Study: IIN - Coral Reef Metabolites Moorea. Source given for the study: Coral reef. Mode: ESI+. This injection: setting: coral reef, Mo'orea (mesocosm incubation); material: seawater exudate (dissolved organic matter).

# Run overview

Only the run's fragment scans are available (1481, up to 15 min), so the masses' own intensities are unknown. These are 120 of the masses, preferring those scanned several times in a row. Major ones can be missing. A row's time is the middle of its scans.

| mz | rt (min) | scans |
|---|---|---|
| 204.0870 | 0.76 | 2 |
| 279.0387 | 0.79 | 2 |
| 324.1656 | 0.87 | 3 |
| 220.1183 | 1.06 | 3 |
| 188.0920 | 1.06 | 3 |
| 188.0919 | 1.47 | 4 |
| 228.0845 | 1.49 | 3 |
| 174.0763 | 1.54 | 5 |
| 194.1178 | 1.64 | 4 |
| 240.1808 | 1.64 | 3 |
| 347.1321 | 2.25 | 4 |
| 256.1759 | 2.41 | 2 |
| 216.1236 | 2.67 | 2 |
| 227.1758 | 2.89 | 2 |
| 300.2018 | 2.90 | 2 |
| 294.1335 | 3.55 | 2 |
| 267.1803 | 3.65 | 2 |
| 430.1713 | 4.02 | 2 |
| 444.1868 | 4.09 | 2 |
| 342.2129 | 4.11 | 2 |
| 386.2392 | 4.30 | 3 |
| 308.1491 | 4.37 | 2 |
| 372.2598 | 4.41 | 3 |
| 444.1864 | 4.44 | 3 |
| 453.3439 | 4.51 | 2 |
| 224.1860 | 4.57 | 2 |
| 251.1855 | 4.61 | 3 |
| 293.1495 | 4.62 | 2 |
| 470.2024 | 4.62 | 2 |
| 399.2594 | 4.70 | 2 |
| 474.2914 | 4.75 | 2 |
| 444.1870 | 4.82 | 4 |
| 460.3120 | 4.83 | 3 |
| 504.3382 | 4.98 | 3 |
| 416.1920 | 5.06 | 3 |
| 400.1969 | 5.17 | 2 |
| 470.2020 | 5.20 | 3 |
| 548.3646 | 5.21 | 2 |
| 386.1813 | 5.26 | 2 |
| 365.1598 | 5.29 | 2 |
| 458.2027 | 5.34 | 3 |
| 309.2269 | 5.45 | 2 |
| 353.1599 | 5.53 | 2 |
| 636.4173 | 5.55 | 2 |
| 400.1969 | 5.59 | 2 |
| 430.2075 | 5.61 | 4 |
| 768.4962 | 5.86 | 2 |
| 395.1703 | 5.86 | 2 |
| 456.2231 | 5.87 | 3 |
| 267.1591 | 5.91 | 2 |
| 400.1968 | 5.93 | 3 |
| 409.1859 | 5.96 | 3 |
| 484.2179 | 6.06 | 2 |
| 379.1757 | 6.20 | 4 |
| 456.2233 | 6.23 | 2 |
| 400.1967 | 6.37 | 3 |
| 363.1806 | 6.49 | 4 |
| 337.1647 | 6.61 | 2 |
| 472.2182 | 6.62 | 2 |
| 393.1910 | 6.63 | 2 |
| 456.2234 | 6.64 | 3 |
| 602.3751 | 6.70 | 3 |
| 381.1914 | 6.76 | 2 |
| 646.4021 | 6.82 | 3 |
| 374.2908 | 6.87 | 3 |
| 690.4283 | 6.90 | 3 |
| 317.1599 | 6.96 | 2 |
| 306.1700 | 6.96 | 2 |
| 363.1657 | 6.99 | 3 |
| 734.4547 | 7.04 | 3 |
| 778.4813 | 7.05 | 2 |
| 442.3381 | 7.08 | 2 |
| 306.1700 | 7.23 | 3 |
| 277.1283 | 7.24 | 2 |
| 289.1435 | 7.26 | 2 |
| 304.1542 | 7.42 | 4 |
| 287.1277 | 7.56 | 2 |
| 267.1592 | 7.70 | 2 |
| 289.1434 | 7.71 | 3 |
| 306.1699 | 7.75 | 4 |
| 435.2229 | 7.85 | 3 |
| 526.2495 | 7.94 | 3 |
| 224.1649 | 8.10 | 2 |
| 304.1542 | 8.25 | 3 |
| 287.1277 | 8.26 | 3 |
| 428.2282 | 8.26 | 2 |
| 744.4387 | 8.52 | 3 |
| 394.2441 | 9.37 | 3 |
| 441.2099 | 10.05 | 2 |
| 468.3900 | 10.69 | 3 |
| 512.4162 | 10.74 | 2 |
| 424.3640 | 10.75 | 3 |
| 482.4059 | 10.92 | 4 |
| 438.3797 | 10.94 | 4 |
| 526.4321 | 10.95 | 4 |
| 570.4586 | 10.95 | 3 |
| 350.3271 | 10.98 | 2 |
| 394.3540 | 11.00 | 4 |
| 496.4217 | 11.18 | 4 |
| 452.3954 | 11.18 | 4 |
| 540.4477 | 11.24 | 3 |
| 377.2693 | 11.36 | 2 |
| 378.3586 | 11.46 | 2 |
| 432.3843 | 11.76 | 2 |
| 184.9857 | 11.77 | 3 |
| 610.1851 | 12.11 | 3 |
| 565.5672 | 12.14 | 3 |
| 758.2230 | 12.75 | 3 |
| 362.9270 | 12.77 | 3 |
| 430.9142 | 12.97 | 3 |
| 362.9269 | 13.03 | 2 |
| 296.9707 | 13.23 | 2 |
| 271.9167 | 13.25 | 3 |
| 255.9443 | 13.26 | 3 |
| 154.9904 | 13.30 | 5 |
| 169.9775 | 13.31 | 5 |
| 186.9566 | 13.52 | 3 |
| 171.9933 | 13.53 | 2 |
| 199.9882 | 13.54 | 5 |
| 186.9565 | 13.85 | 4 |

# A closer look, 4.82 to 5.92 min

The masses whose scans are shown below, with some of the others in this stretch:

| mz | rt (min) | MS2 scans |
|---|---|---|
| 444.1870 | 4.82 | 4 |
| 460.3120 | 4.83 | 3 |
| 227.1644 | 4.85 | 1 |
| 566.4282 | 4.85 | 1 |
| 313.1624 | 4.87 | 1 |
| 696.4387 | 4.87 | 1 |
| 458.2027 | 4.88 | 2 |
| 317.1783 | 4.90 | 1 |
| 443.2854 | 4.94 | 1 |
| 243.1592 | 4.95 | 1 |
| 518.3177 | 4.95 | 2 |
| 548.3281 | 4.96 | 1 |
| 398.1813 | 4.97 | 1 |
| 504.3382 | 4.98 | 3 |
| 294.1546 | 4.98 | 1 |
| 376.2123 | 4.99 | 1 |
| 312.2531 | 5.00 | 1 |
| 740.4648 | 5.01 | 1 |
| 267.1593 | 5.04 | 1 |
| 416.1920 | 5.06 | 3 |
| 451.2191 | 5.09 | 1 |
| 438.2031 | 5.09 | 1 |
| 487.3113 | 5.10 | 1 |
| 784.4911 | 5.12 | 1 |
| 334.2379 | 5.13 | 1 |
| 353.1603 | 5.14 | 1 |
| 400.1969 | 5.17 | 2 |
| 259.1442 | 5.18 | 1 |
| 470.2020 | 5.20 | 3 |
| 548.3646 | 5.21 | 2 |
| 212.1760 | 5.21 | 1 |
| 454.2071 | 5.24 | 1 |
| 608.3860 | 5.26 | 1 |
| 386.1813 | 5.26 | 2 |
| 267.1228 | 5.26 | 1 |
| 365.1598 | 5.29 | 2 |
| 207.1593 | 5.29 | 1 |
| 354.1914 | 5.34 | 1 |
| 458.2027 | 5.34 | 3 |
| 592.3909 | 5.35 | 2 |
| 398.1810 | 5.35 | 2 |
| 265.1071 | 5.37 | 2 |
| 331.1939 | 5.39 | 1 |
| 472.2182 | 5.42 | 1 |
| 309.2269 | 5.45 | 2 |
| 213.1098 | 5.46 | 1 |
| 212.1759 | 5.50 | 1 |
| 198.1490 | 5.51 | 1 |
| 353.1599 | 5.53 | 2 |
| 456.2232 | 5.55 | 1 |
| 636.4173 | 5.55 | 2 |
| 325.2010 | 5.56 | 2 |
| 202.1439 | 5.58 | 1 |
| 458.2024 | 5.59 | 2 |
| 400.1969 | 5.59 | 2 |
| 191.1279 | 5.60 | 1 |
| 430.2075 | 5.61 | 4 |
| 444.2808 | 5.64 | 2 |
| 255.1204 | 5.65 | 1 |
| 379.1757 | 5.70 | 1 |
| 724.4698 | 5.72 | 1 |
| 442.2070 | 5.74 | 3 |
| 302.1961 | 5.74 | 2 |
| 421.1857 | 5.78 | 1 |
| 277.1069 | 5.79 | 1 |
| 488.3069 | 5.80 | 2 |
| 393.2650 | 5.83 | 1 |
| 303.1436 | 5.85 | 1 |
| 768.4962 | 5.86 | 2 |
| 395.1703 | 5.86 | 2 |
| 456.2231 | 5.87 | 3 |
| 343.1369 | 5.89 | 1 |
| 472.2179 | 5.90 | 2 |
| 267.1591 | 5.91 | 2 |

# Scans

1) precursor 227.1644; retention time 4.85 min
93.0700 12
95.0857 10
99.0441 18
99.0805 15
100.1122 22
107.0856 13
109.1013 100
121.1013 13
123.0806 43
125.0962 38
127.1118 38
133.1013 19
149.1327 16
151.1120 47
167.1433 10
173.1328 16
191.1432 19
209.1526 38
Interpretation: C13H23O3+; most likely C13H22O3 as [M+H]+. No structure assigned. Confidence 0.90.
Candidates for C13H22O3 [M+H]+, with the chance of each: 6,6-dimethyl-2,5,10-undecanetrione, CC(=O)CCCC(C)(C)C(=O)CCC(C)=O: 0.19; none of these: 0.81
Peak assignments: 191.1432 = C13H19O+; 173.1328 = C13H17+; 167.1433 = C11H19O+; 151.1120 = C10H15O+; 149.1327 = C11H17+; 133.1013 = C10H13+; 127.1118 = C8H15O+; 125.0962 = C8H13O+; 123.0806 = C8H11O+; 121.1013 = C9H13+; 109.1013 = C8H13+; 107.0856 = C8H11+; 99.0805 = C6H11O+; 99.0441 = C5H7O2+; 95.0857 = C7H11+; 93.0700 = C7H9+

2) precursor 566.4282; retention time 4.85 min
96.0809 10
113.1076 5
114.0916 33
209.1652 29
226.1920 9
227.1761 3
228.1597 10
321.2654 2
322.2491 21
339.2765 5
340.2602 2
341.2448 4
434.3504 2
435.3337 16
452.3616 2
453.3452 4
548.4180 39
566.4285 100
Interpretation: [M+H]+ of C30H55N5O5; best candidate, uncertain: O=C1CCCCCNC(=O)CCCCCNC(=O)CCCCCNC(=O)CCCCCNC(=O)CCCCCN1. Confidence 0.58.
Candidates for C30H55N5O5 [M+H]+, with the chance of each: O=C1CCCCCNC(=O)CCCCCNC(=O)CCCCCNC(=O)CCCCCNC(=O)CCCCCN1: 0.58; none of these: 0.42
Peak assignments: 566.4285 = C30H56N5O5+ precursor; 548.4180 = C30H54N5O4+; 453.3452 = C24H45N4O4+; 435.3337 = C24H43N4O3+; 434.3504 = C24H44N5O2+; 341.2448 = C18H33N2O4+; 340.2602 = C18H34N3O3+; 339.2765 = C18H35N4O2+; 322.2491 = C18H32N3O2+; 321.2654 = C18H33N4O+; 228.1597 = C12H22NO3+; 227.1761 = C12H23N2O2+; 226.1920 = C12H24N3O+; 209.1652 = C12H21N2O+; 114.0916 = C6H12NO+; 113.1076 = C6H13N2+; 96.0809 = C6H10N+

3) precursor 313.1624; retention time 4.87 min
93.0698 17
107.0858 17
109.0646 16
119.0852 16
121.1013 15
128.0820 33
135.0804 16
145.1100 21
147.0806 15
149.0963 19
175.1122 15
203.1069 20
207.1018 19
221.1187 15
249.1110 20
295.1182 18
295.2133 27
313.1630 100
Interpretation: Tentative composition C14H26NaO6+. The call may need more than this one scan. Confidence 0.67.
Peak assignments: 313.1630 = C14H26NaO6+ precursor; 207.1018 = C12H15O3+; 203.1069 = C13H15O2+; 175.1122 = C12H15O+; 149.0963 = C10H13O+; 147.0806 = C10H11O+; 135.0804 = C9H11O+; 121.1013 = C9H13+; 119.0852 = C9H11+; 109.0646 = C7H9O+; 107.0858 = C8H11+; 93.0698 = C7H9+

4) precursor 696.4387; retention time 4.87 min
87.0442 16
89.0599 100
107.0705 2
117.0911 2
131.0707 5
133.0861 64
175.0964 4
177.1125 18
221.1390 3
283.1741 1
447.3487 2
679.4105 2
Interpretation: Likely HO-PEG15-OH, OCCOCCOCCOCCOCCOCCOCCOCCOCCOCCOCCOCCOCCOCCOCCO (C30H62O16, [M+NH4]+). Confidence 0.89. Likely class: Organooxygen compounds.
Candidates for C30H62O16 [M+NH4]+, with the chance of each: HO-PEG15-OH, OCCOCCOCCOCCOCCOCCOCCOCCOCCOCCOCCOCCOCCOCCOCCO: 0.89; none of these: 0.11
Peak assignments: 177.1125 = C8H17O4+ (piece *CCOCCOCCOCCO); 133.0861 = C6H13O3+ (piece *CCOCCOCCO); 131.0707 = C6H11O3+; 89.0599 = C4H9O2+ (piece *CCOCCO); 87.0442 = C4H7O2+

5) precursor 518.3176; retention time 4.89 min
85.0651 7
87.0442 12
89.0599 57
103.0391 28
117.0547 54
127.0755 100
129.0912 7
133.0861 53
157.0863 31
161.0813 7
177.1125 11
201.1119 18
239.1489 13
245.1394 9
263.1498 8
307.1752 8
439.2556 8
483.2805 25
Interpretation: C22H48NO12+; most likely C22H44O12 as [M+NH4]+. No structure assigned. Confidence 0.93.
Peak assignments: 483.2805 = C22H43O11+; 439.2556 = C20H39O10+; 263.1498 = C12H23O6+; 245.1394 = C12H21O5+; 239.1489 = C10H23O6+; 201.1119 = C10H17O4+; 177.1125 = C8H17O4+; 161.0813 = C7H13O4+; 157.0863 = C8H13O3+; 133.0861 = C6H13O3+; 129.0912 = C7H13O2+; 127.0755 = C7H11O2+; 117.0547 = C5H9O3+; 103.0391 = C4H7O3+; 89.0599 = C4H9O2+; 87.0442 = C4H7O2+; 85.0651 = C5H9O+

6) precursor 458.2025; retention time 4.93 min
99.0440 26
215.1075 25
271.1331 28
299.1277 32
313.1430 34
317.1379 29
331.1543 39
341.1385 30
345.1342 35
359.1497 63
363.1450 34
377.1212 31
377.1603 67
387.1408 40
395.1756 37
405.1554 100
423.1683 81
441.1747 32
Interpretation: C21H32NO10+; most likely C21H28O10 as [M+NH4]+. No structure assigned. Confidence 0.94.
Peak assignments: 441.1747 = C21H29O10+; 405.1554 = C21H25O8+; 377.1603 = C20H25O7+; 363.1450 = C19H23O7+; 359.1497 = C20H23O6+; 345.1342 = C19H21O6+; 341.1385 = C20H21O5+; 331.1543 = C19H23O5+; 317.1379 = C18H21O5+; 313.1430 = C19H21O4+; 299.1277 = C18H19O4+; 215.1075 = C14H15O2+; 99.0440 = C5H7O2+

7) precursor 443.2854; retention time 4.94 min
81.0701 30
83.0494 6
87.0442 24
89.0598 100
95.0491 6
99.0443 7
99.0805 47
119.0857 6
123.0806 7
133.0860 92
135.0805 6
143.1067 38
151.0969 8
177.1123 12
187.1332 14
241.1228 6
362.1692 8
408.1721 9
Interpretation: C20H43O10+; most likely C20H42O10 as [M+H]+. No structure assigned. Confidence 0.94. Likely class: Organooxygen compounds.
Candidates for C20H42O10 [M+H]+, with the chance of each: CCC(CO)(COCCOCCOCCO)COCCOCCOCCOCCO (in silico): 0.08; CCC(COCCOCCO)(COCCOCCO)COCCOCCOCCO: 0.07; CCC(O)COCCOCCOCCOCCOCCOCCOCCOCCO: 0.04; OCCOCCOCCOCCOCCCCC(O)COCCOCCOCCO (in silico): 0.03; none of these: 0.78
Peak assignments: 241.1228 = C16H17O2+; 187.1332 = C10H19O3+; 177.1123 = C8H17O4+; 151.0969 = C6H15O4+; 143.1067 = C8H15O2+; 135.0805 = C9H11O+; 133.0860 = C6H13O3+; 123.0806 = C8H11O+; 119.0857 = C9H11+; 99.0805 = C6H11O+; 99.0443 = C5H7O2+; 95.0491 = C6H7O+; 89.0598 = C4H9O2+; 87.0442 = C4H7O2+; 83.0494 = C5H7O+; 81.0701 = C6H9+

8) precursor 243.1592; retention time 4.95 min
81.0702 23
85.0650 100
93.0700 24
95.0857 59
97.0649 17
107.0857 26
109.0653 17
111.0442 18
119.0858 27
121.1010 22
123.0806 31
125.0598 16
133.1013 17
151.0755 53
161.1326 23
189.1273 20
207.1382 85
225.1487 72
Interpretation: C13H23O4+; most likely C13H22O4 as [M+H]+. No structure assigned. Confidence 0.94.
Peak assignments: 225.1487 = C13H21O3+; 207.1382 = C13H19O2+; 189.1273 = C13H17O+; 161.1326 = C12H17+; 133.1013 = C10H13+; 125.0598 = C7H9O2+; 123.0806 = C8H11O+; 121.1010 = C9H13+; 119.0858 = C9H11+; 111.0442 = C6H7O2+; 109.0653 = C7H9O+; 107.0857 = C8H11+; 97.0649 = C6H9O+; 95.0857 = C7H11+; 93.0700 = C7H9+; 85.0650 = C5H9O+; 81.0702 = C6H9+

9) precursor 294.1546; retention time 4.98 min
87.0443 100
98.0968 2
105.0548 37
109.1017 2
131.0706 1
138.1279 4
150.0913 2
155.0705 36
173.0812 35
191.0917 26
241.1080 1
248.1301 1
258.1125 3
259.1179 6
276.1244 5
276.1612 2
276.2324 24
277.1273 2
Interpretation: [M+NH4]+ of C12H20O7; best candidate, uncertain: 3R-[3R-(3R-Hydroxybutyryloxy)-butyryloxy)buteric acid, CC(O)CC(=O)OC(C)CC(=O)OC(C)CC(=O)O. Confidence 0.70. Likely class: Carboxylic acids and derivatives.
Candidates for C12H20O7 [M+NH4]+, with the chance of each: 3R-[3R-(3R-Hydroxybutyryloxy)-butyryloxy)buteric acid, CC(O)CC(=O)OC(C)CC(=O)OC(C)CC(=O)O: 0.70; none of these: 0.30
Peak assignments: 259.1179 = C12H19O6+; 191.0917 = C8H15O5+; 173.0812 = C8H13O4+; 155.0705 = C8H11O3+; 105.0548 = C4H9O3+; 87.0443 = C4H7O2+

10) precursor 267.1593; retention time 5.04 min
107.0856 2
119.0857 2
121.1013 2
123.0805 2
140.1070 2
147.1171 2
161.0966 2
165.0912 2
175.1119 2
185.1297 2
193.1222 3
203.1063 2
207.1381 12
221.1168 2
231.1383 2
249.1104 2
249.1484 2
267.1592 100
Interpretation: C15H23O4+; most likely C15H22O4 as [M+H]+. No structure assigned. Confidence 0.83.
Candidates for C15H22O4 [M+H]+, with the chance of each: CC1=COC2OC3(C)CCC4C(C)CCC1C24OO3: 0.05; Deoxyartemisinin, CC1CCC2C(C)C(=O)OC3OC4(C)CCC1C32O4: 0.05; CC1=COC2OC3(C)OC24C1CCC(C)C4CC3O: 0.05; none of these: 0.85
Peak assignments: 267.1592 = C15H23O4+ precursor; 249.1484 = C15H21O3+; 231.1383 = C15H19O2+; 221.1168 = C13H17O3+; 207.1381 = C13H19O2+; 203.1063 = C13H15O2+; 193.1222 = C12H17O2+; 175.1119 = C12H15O+; 165.0912 = C10H13O2+; 161.0966 = C11H13O+; 147.1171 = C11H15+; 123.0805 = C8H11O+; 121.1013 = C9H13+; 119.0857 = C9H11+; 107.0856 = C8H11+

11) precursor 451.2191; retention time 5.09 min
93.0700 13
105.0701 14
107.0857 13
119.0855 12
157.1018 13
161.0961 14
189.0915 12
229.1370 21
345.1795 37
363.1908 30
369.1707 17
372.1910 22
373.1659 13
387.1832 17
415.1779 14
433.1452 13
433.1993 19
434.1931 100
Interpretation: Neutral losses: NH3 to 434.1931. Ranked ion formulas (unconfirmed): C21H31N4O7+, score 0.73. If C21H31N4O7+: peaks explained: 434.1931 C21H28N3O7+, 372.1910 C20H26N3O4+, 363.1908 C19H27N2O5+, 189.0915 C12H13O2+, 161.0961 C11H13O+, 157.1018 C12H13+, 119.0855 C9H11+, 107.0857 C8H11+, 105.0701 C8H9+, 93.0700 C7H9+. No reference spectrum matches.

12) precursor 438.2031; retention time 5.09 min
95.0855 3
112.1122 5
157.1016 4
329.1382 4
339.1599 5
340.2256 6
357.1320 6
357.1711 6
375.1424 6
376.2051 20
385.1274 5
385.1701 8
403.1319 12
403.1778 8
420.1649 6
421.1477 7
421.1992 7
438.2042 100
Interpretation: Neutral losses: H3PO4 to 340.2256. Fragments with one fitting formula: 157.1016 C12H13+, 112.1122 C7H14N+, 95.0855 C7H11+. Formula: undetermined. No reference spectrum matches.

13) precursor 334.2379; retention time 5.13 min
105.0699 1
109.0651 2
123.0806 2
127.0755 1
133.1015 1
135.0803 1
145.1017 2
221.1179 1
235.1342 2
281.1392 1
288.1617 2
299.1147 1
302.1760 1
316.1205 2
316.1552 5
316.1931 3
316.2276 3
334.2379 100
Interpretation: Composition C20H32NO3+; not identified further. Confidence 0.92.
Peak assignments: 334.2379 = C20H32NO3+ precursor; 316.2276 = C20H30NO2+; 235.1342 = C14H19O3+; 221.1179 = C13H17O3+; 145.1017 = C11H13+; 135.0803 = C9H11O+; 133.1015 = C10H13+; 127.0755 = C7H11O2+; 123.0806 = C8H11O+; 109.0651 = C7H9O+; 105.0699 = C8H9+

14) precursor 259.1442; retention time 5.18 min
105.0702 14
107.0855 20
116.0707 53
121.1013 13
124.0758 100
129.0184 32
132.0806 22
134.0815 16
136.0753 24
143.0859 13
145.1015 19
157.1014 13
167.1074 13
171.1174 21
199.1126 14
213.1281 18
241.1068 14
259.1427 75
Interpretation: Fragments with one fitting formula: 171.1174 C13H15+, 167.1074 C10H15O2+, 157.1014 C12H13+, 145.1015 C11H13+, 143.0859 C11H11+, 132.0806 C9H10N+, 124.0758 C7H10NO+, 121.1013 C9H13+, 107.0855 C8H11+, 105.0702 C8H9+. Formula: undetermined. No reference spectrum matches.

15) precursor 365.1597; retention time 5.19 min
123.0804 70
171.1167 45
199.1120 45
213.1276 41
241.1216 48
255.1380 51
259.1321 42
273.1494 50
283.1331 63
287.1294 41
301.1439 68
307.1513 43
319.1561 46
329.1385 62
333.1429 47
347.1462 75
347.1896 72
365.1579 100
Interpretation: C19H25O7+; most likely C19H24O7 as [M+H]+. No structure assigned. Confidence 0.85.
Peak assignments: 365.1579 = C19H25O7+ precursor; 329.1385 = C19H21O5+; 301.1439 = C18H21O4+; 287.1294 = C17H19O4+; 283.1331 = C18H19O3+; 273.1494 = C17H21O3+; 259.1321 = C16H19O3+; 255.1380 = C17H19O2+; 241.1216 = C16H17O2+; 213.1276 = C15H17O+; 199.1120 = C14H15O+; 171.1167 = C13H15+; 123.0804 = C8H11O+

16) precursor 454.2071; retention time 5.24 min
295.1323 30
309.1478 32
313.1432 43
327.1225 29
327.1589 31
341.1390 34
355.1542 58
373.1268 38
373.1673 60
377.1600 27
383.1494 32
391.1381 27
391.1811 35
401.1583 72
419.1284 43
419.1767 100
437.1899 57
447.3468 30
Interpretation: C22H32NO9+; most likely C22H28O9 as [M+NH4]+. No structure assigned. Confidence 0.93. Likely class: Prenol lipids.
Peak assignments: 401.1583 = C22H25O7+; 391.1381 = C20H23O8+; 383.1494 = C22H23O6+; 377.1600 = C20H25O7+; 355.1542 = C21H23O5+; 341.1390 = C20H21O5+; 327.1589 = C20H23O4+; 327.1225 = C19H19O5+; 313.1432 = C19H21O4+; 309.1478 = C20H21O3+; 295.1323 = C19H19O3+

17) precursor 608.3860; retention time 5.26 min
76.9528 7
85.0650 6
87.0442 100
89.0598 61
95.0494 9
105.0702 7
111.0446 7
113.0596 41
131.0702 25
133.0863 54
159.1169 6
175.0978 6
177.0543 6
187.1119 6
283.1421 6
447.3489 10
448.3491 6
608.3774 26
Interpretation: Likely HO-PEG13-OH, OCCOCCOCCOCCOCCOCCOCCOCCOCCOCCOCCOCCOCCO (C26H54O14, [M+NH4]+). Confidence 0.77. Likely class: Organooxygen compounds.
Candidates for C26H54O14 [M+NH4]+, with the chance of each: HO-PEG13-OH, OCCOCCOCCOCCOCCOCCOCCOCCOCCOCCOCCOCCOCCO: 0.77; none of these: 0.23
Peak assignments: 187.1119 = C13H15O+; 177.0543 = C10H9O3+; 159.1169 = C12H15+; 133.0863 = C6H13O3+ (piece *CCOCCOCCO); 131.0702 = C6H11O3+; 113.0596 = C6H9O2+; 111.0446 = C6H7O2+; 105.0702 = C8H9+; 95.0494 = C6H7O+; 89.0598 = C4H9O2+ (piece *CCOCCO); 87.0442 = C4H7O2+; 85.0650 = C5H9O+

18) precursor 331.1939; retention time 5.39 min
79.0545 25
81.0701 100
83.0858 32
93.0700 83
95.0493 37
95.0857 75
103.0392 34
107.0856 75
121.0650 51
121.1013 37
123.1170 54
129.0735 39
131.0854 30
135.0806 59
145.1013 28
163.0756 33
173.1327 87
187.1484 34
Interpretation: Ranked ion formulas (unconfirmed): C17H31O4S+, score 0.51. Top candidate: [M+H]+ of C17H30O4S. If C17H31O4S+: assigned product ions: 187.1484 C14H19+, 173.1327 C13H17+, 163.0756 C10H11O2+, 145.1013 C11H13+, 135.0806 C9H11O+, 131.0854 C10H11+, 129.0735 C7H13S+, 123.1170 C9H15+, 121.1013 C9H13+, 121.0650 C8H9O+, 107.0856 C8H11+, 103.0392 C4H7O3+, 95.0857 C7H11+, 95.0493 C6H7O+, 93.0700 C7H9+, 83.0858 C6H11+, 81.0701 C6H9+, 79.0545 C6H7+. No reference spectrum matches.

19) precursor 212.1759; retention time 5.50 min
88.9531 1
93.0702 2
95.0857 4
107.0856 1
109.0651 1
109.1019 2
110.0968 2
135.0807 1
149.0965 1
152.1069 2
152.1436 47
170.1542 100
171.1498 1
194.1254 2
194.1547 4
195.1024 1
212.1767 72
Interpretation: C11H22N3O+; most likely C11H21N3O as [M+H]+. No structure assigned. Confidence 0.81.
Peak assignments: 212.1767 = C11H22N3O+ precursor; 170.1542 = C10H20NO+; 152.1436 = C10H18N+

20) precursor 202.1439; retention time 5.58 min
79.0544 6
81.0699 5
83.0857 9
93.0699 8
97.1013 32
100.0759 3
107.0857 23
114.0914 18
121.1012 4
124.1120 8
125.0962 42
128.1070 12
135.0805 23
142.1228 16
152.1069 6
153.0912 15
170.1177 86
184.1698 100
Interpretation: C10H20NO3+; most likely C10H19NO3 as [M+H]+. No structure assigned. Confidence 0.93.
Peak assignments: 170.1177 = C9H16NO2+; 153.0912 = C9H13O2+; 152.1069 = C9H14NO+; 142.1228 = C8H16NO+; 135.0805 = C9H11O+; 128.1070 = C7H14NO+; 125.0962 = C8H13O+; 124.1120 = C8H14N+; 114.0914 = C6H12NO+; 107.0857 = C8H11+; 97.1013 = C7H13+; 93.0699 = C7H9+; 83.0857 = C6H11+; 81.0699 = C6H9+; 79.0544 = C6H7+

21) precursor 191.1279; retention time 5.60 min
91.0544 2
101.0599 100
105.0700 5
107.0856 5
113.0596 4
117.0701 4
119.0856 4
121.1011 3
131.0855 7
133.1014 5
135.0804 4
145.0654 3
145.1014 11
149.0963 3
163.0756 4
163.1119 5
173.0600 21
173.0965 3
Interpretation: C9H19O4+; most likely C9H18O4 as [M+H]+. No structure assigned. Confidence 0.89.
Candidates for C9H18O4 [M+H]+, with the chance of each: 1-(1-methoxypropan-2-yloxy)propan-2-yl acetate, COCC(C)OCC(C)OC(C)=O: 0.11; none of these: 0.89
Peak assignments: 107.0856 = C8H11+; 105.0700 = C8H9+; 101.0599 = C5H9O2+

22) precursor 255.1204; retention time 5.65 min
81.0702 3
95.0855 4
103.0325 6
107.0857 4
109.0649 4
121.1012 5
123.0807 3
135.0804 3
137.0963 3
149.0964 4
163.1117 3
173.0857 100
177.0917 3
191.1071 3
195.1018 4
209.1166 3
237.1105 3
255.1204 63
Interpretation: Tentative composition C11H20NaO5+. Another ion of the same compound would help confirm this. Some main peaks are unassigned, so the spectrum may be mixed.

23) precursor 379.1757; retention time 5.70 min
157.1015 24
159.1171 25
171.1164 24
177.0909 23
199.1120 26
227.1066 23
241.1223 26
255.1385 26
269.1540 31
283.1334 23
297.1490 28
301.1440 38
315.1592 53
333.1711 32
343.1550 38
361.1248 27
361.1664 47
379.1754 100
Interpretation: Composition C20H27O7+; not identified further. Confidence 1.00.
Peak assignments: 379.1754 = C20H27O7+ precursor; 361.1664 = C20H25O6+; 343.1550 = C20H23O5+; 333.1711 = C19H25O5+; 315.1592 = C19H23O4+; 301.1440 = C18H21O4+; 297.1490 = C19H21O3+; 283.1334 = C18H19O3+; 269.1540 = C18H21O2+; 255.1385 = C17H19O2+; 241.1223 = C16H17O2+; 227.1066 = C15H15O2+; 199.1120 = C14H15O+; 177.0909 = C11H13O2+; 171.1164 = C13H15+; 159.1171 = C12H15+; 157.1015 = C12H13+

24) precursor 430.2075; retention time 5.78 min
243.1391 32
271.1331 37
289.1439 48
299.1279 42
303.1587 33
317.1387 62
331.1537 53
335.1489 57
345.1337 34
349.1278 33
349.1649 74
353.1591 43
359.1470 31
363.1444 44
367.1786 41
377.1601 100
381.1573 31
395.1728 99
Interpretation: C20H32NO9+; most likely C20H28O9 as [M+NH4]+. No structure assigned. Confidence 0.96.
Peak assignments: 377.1601 = C20H25O7+; 363.1444 = C19H23O7+; 353.1591 = C18H25O7+; 349.1649 = C19H25O6+; 349.1278 = C18H21O7+; 345.1337 = C19H21O6+; 335.1489 = C18H23O6+; 331.1537 = C19H23O5+; 317.1387 = C18H21O5+; 303.1587 = C18H23O4+; 299.1279 = C18H19O4+; 289.1439 = C17H21O4+; 271.1331 = C17H19O3+

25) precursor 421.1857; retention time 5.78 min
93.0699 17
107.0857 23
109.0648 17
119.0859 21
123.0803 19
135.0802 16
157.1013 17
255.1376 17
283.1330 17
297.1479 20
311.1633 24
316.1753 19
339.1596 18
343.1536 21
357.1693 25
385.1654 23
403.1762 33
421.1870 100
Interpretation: C22H29O8+; most likely C22H28O8 as [M+H]+. No structure assigned. Confidence 0.87.
Peak assignments: 421.1870 = C22H29O8+ precursor; 403.1762 = C22H27O7+; 385.1654 = C22H25O6+; 357.1693 = C21H25O5+; 343.1536 = C20H23O5+; 339.1596 = C21H23O4+; 311.1633 = C20H23O3+; 297.1479 = C19H21O3+; 283.1330 = C18H19O3+; 255.1376 = C17H19O2+; 157.1013 = C12H13+; 135.0802 = C9H11O+; 123.0803 = C8H11O+; 119.0859 = C9H11+; 109.0648 = C7H9O+; 107.0857 = C8H11+; 93.0699 = C7H9+

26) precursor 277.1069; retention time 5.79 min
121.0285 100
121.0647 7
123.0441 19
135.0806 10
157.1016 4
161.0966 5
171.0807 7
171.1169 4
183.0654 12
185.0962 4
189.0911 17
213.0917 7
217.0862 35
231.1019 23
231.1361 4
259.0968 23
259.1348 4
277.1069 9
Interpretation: C15H17O5+; most likely C15H16O5 as [M+H]+. No structure assigned. Confidence 0.91.
Peak assignments: 277.1069 = C15H17O5+ precursor; 259.0968 = C15H15O4+; 231.1019 = C14H15O3+; 217.0862 = C13H13O3+; 213.0917 = C14H13O2+; 189.0911 = C12H13O2+; 183.0654 = C9H11O4+; 171.1169 = C13H15+; 171.0807 = C12H11O+; 161.0966 = C11H13O+; 157.1016 = C12H13+; 135.0806 = C9H11O+; 123.0441 = C7H7O2+; 121.0647 = C8H9O+; 121.0285 = C7H5O2+

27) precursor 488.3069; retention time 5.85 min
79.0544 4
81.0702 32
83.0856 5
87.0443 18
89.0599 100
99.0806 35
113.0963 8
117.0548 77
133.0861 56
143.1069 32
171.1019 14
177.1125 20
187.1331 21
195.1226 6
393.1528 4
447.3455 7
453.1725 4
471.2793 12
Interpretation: C21H46NO11+; most likely C21H42O11 as [M+NH4]+. No structure assigned. Confidence 0.96.
Peak assignments: 471.2793 = C21H43O11+; 195.1226 = C8H19O5+; 187.1331 = C10H19O3+; 177.1125 = C8H17O4+; 171.1019 = C9H15O3+; 143.1069 = C8H15O2+; 133.0861 = C6H13O3+; 117.0548 = C5H9O3+; 113.0963 = C7H13O+; 99.0806 = C6H11O+; 89.0599 = C4H9O2+; 87.0443 = C4H7O2+; 83.0856 = C6H11+; 81.0702 = C6H9+; 79.0544 = C6H7+

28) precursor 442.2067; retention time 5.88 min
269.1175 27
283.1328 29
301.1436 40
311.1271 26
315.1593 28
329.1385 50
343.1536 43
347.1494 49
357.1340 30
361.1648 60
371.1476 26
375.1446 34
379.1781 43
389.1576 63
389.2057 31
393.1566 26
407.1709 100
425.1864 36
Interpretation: Composition C21H32NO9+; not identified further. Confidence 1.00.
Peak assignments: 407.1709 = C21H27O8+; 393.1566 = C20H25O8+; 389.2057 = C18H31NO8+•; 375.1446 = C20H23O7+; 361.1648 = C20H25O6+; 357.1340 = C20H21O6+; 347.1494 = C19H23O6+; 343.1536 = C20H23O5+; 329.1385 = C19H21O5+; 315.1593 = C19H23O4+; 311.1271 = C19H19O4+; 301.1436 = C18H21O4+; 283.1328 = C18H19O3+

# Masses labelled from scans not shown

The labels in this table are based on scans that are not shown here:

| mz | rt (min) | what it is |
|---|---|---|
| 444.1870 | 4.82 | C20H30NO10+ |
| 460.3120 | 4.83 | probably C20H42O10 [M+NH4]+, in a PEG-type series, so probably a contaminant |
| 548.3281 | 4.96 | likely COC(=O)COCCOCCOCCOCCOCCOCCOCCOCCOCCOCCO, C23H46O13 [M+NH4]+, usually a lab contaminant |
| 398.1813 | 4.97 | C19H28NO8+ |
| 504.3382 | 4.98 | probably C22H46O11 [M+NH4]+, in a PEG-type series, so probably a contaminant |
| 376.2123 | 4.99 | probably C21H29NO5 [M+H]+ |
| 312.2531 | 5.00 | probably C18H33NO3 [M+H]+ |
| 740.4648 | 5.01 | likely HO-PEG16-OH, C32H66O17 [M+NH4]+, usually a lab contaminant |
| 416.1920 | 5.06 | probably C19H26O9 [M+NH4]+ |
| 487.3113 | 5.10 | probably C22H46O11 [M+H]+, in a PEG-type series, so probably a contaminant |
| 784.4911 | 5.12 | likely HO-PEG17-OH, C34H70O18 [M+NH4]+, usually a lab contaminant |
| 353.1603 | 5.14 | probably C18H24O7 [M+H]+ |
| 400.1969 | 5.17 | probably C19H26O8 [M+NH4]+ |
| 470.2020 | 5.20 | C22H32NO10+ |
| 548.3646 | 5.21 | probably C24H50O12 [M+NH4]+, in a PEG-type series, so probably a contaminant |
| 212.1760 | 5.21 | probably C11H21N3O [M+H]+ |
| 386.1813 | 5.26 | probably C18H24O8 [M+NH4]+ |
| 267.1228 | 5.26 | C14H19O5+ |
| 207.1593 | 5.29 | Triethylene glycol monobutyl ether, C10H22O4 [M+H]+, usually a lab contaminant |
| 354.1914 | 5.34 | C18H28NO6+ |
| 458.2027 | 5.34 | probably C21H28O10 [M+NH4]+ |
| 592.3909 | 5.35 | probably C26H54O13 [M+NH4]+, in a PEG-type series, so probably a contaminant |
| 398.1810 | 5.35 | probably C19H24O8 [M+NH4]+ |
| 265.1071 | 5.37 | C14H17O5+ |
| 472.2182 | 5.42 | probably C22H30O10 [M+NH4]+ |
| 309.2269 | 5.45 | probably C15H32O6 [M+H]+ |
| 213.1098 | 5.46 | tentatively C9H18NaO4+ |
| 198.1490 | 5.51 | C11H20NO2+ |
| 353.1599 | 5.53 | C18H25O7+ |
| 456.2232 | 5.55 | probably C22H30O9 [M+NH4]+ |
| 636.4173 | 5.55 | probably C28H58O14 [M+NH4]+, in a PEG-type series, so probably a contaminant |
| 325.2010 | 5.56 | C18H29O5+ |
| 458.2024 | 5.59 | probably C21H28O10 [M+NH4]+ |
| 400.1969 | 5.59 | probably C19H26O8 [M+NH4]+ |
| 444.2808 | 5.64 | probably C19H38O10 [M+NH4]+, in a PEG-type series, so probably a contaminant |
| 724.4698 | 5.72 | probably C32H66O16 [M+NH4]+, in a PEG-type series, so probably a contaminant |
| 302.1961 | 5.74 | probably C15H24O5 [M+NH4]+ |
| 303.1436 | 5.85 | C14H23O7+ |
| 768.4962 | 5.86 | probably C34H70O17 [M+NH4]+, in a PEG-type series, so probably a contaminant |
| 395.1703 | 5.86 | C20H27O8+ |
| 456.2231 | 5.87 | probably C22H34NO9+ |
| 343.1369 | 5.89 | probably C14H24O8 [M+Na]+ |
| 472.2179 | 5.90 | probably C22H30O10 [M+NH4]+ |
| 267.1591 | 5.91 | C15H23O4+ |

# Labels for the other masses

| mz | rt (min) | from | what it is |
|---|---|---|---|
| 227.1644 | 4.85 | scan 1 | probably C13H22O3 [M+H]+ |
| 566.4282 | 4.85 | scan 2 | tentatively O=C1CCCCCNC(=O)CCCCCNC(=O)CCCCCNC(=O)CCCCCNC(=O)CCCCCN1, C30H55N5O5 [M+H]+, usually a lab contaminant |
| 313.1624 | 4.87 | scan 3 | tentatively C14H26NaO6+ |
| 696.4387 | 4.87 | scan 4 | likely HO-PEG15-OH, C30H62O16 [M+NH4]+, usually a lab contaminant |
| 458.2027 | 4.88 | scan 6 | probably C21H28O10 [M+NH4]+ |
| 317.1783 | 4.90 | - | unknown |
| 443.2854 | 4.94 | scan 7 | probably C20H42O10 [M+H]+, in a PEG-type series, so probably a contaminant |
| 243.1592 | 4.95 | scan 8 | probably C13H22O4 [M+H]+ |
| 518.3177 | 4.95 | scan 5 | probably C22H44O12 [M+NH4]+, in a PEG-type series, so probably a contaminant |
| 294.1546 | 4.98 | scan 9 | tentatively 3R-[3R-(3R-Hydroxybutyryloxy)-butyryloxy)buteric acid, C12H20O7 [M+NH4]+ |
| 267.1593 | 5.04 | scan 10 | probably C15H22O4 [M+H]+ |
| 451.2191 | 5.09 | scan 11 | unknown |
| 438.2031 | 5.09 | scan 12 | unknown |
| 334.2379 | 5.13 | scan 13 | C20H32NO3+ |
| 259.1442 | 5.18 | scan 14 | unknown |
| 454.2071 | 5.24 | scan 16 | probably C22H28O9 [M+NH4]+ |
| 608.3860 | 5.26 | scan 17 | likely HO-PEG13-OH, C26H54O14 [M+NH4]+, usually a lab contaminant |
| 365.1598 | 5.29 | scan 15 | probably C19H24O7 [M+H]+ |
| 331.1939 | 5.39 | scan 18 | unknown |
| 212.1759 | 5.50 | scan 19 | probably C11H21N3O [M+H]+ |
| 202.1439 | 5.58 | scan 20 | probably C10H19NO3 [M+H]+ |
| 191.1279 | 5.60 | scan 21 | probably C9H18O4 [M+H]+ |
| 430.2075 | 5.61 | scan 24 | probably C20H28O9 [M+NH4]+ |
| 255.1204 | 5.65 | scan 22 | tentatively C11H20NaO5+ (the spectrum may be mixed) |
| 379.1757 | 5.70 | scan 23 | C20H27O7+ |
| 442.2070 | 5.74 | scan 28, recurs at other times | C21H32NO9+ (perhaps background, or a peak's tail) |
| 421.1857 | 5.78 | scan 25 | probably C22H28O8 [M+H]+ |
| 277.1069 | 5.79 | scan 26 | probably C15H16O5 [M+H]+ |
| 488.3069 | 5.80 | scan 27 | probably C21H42O11 [M+NH4]+, in a PEG-type series, so probably a contaminant |
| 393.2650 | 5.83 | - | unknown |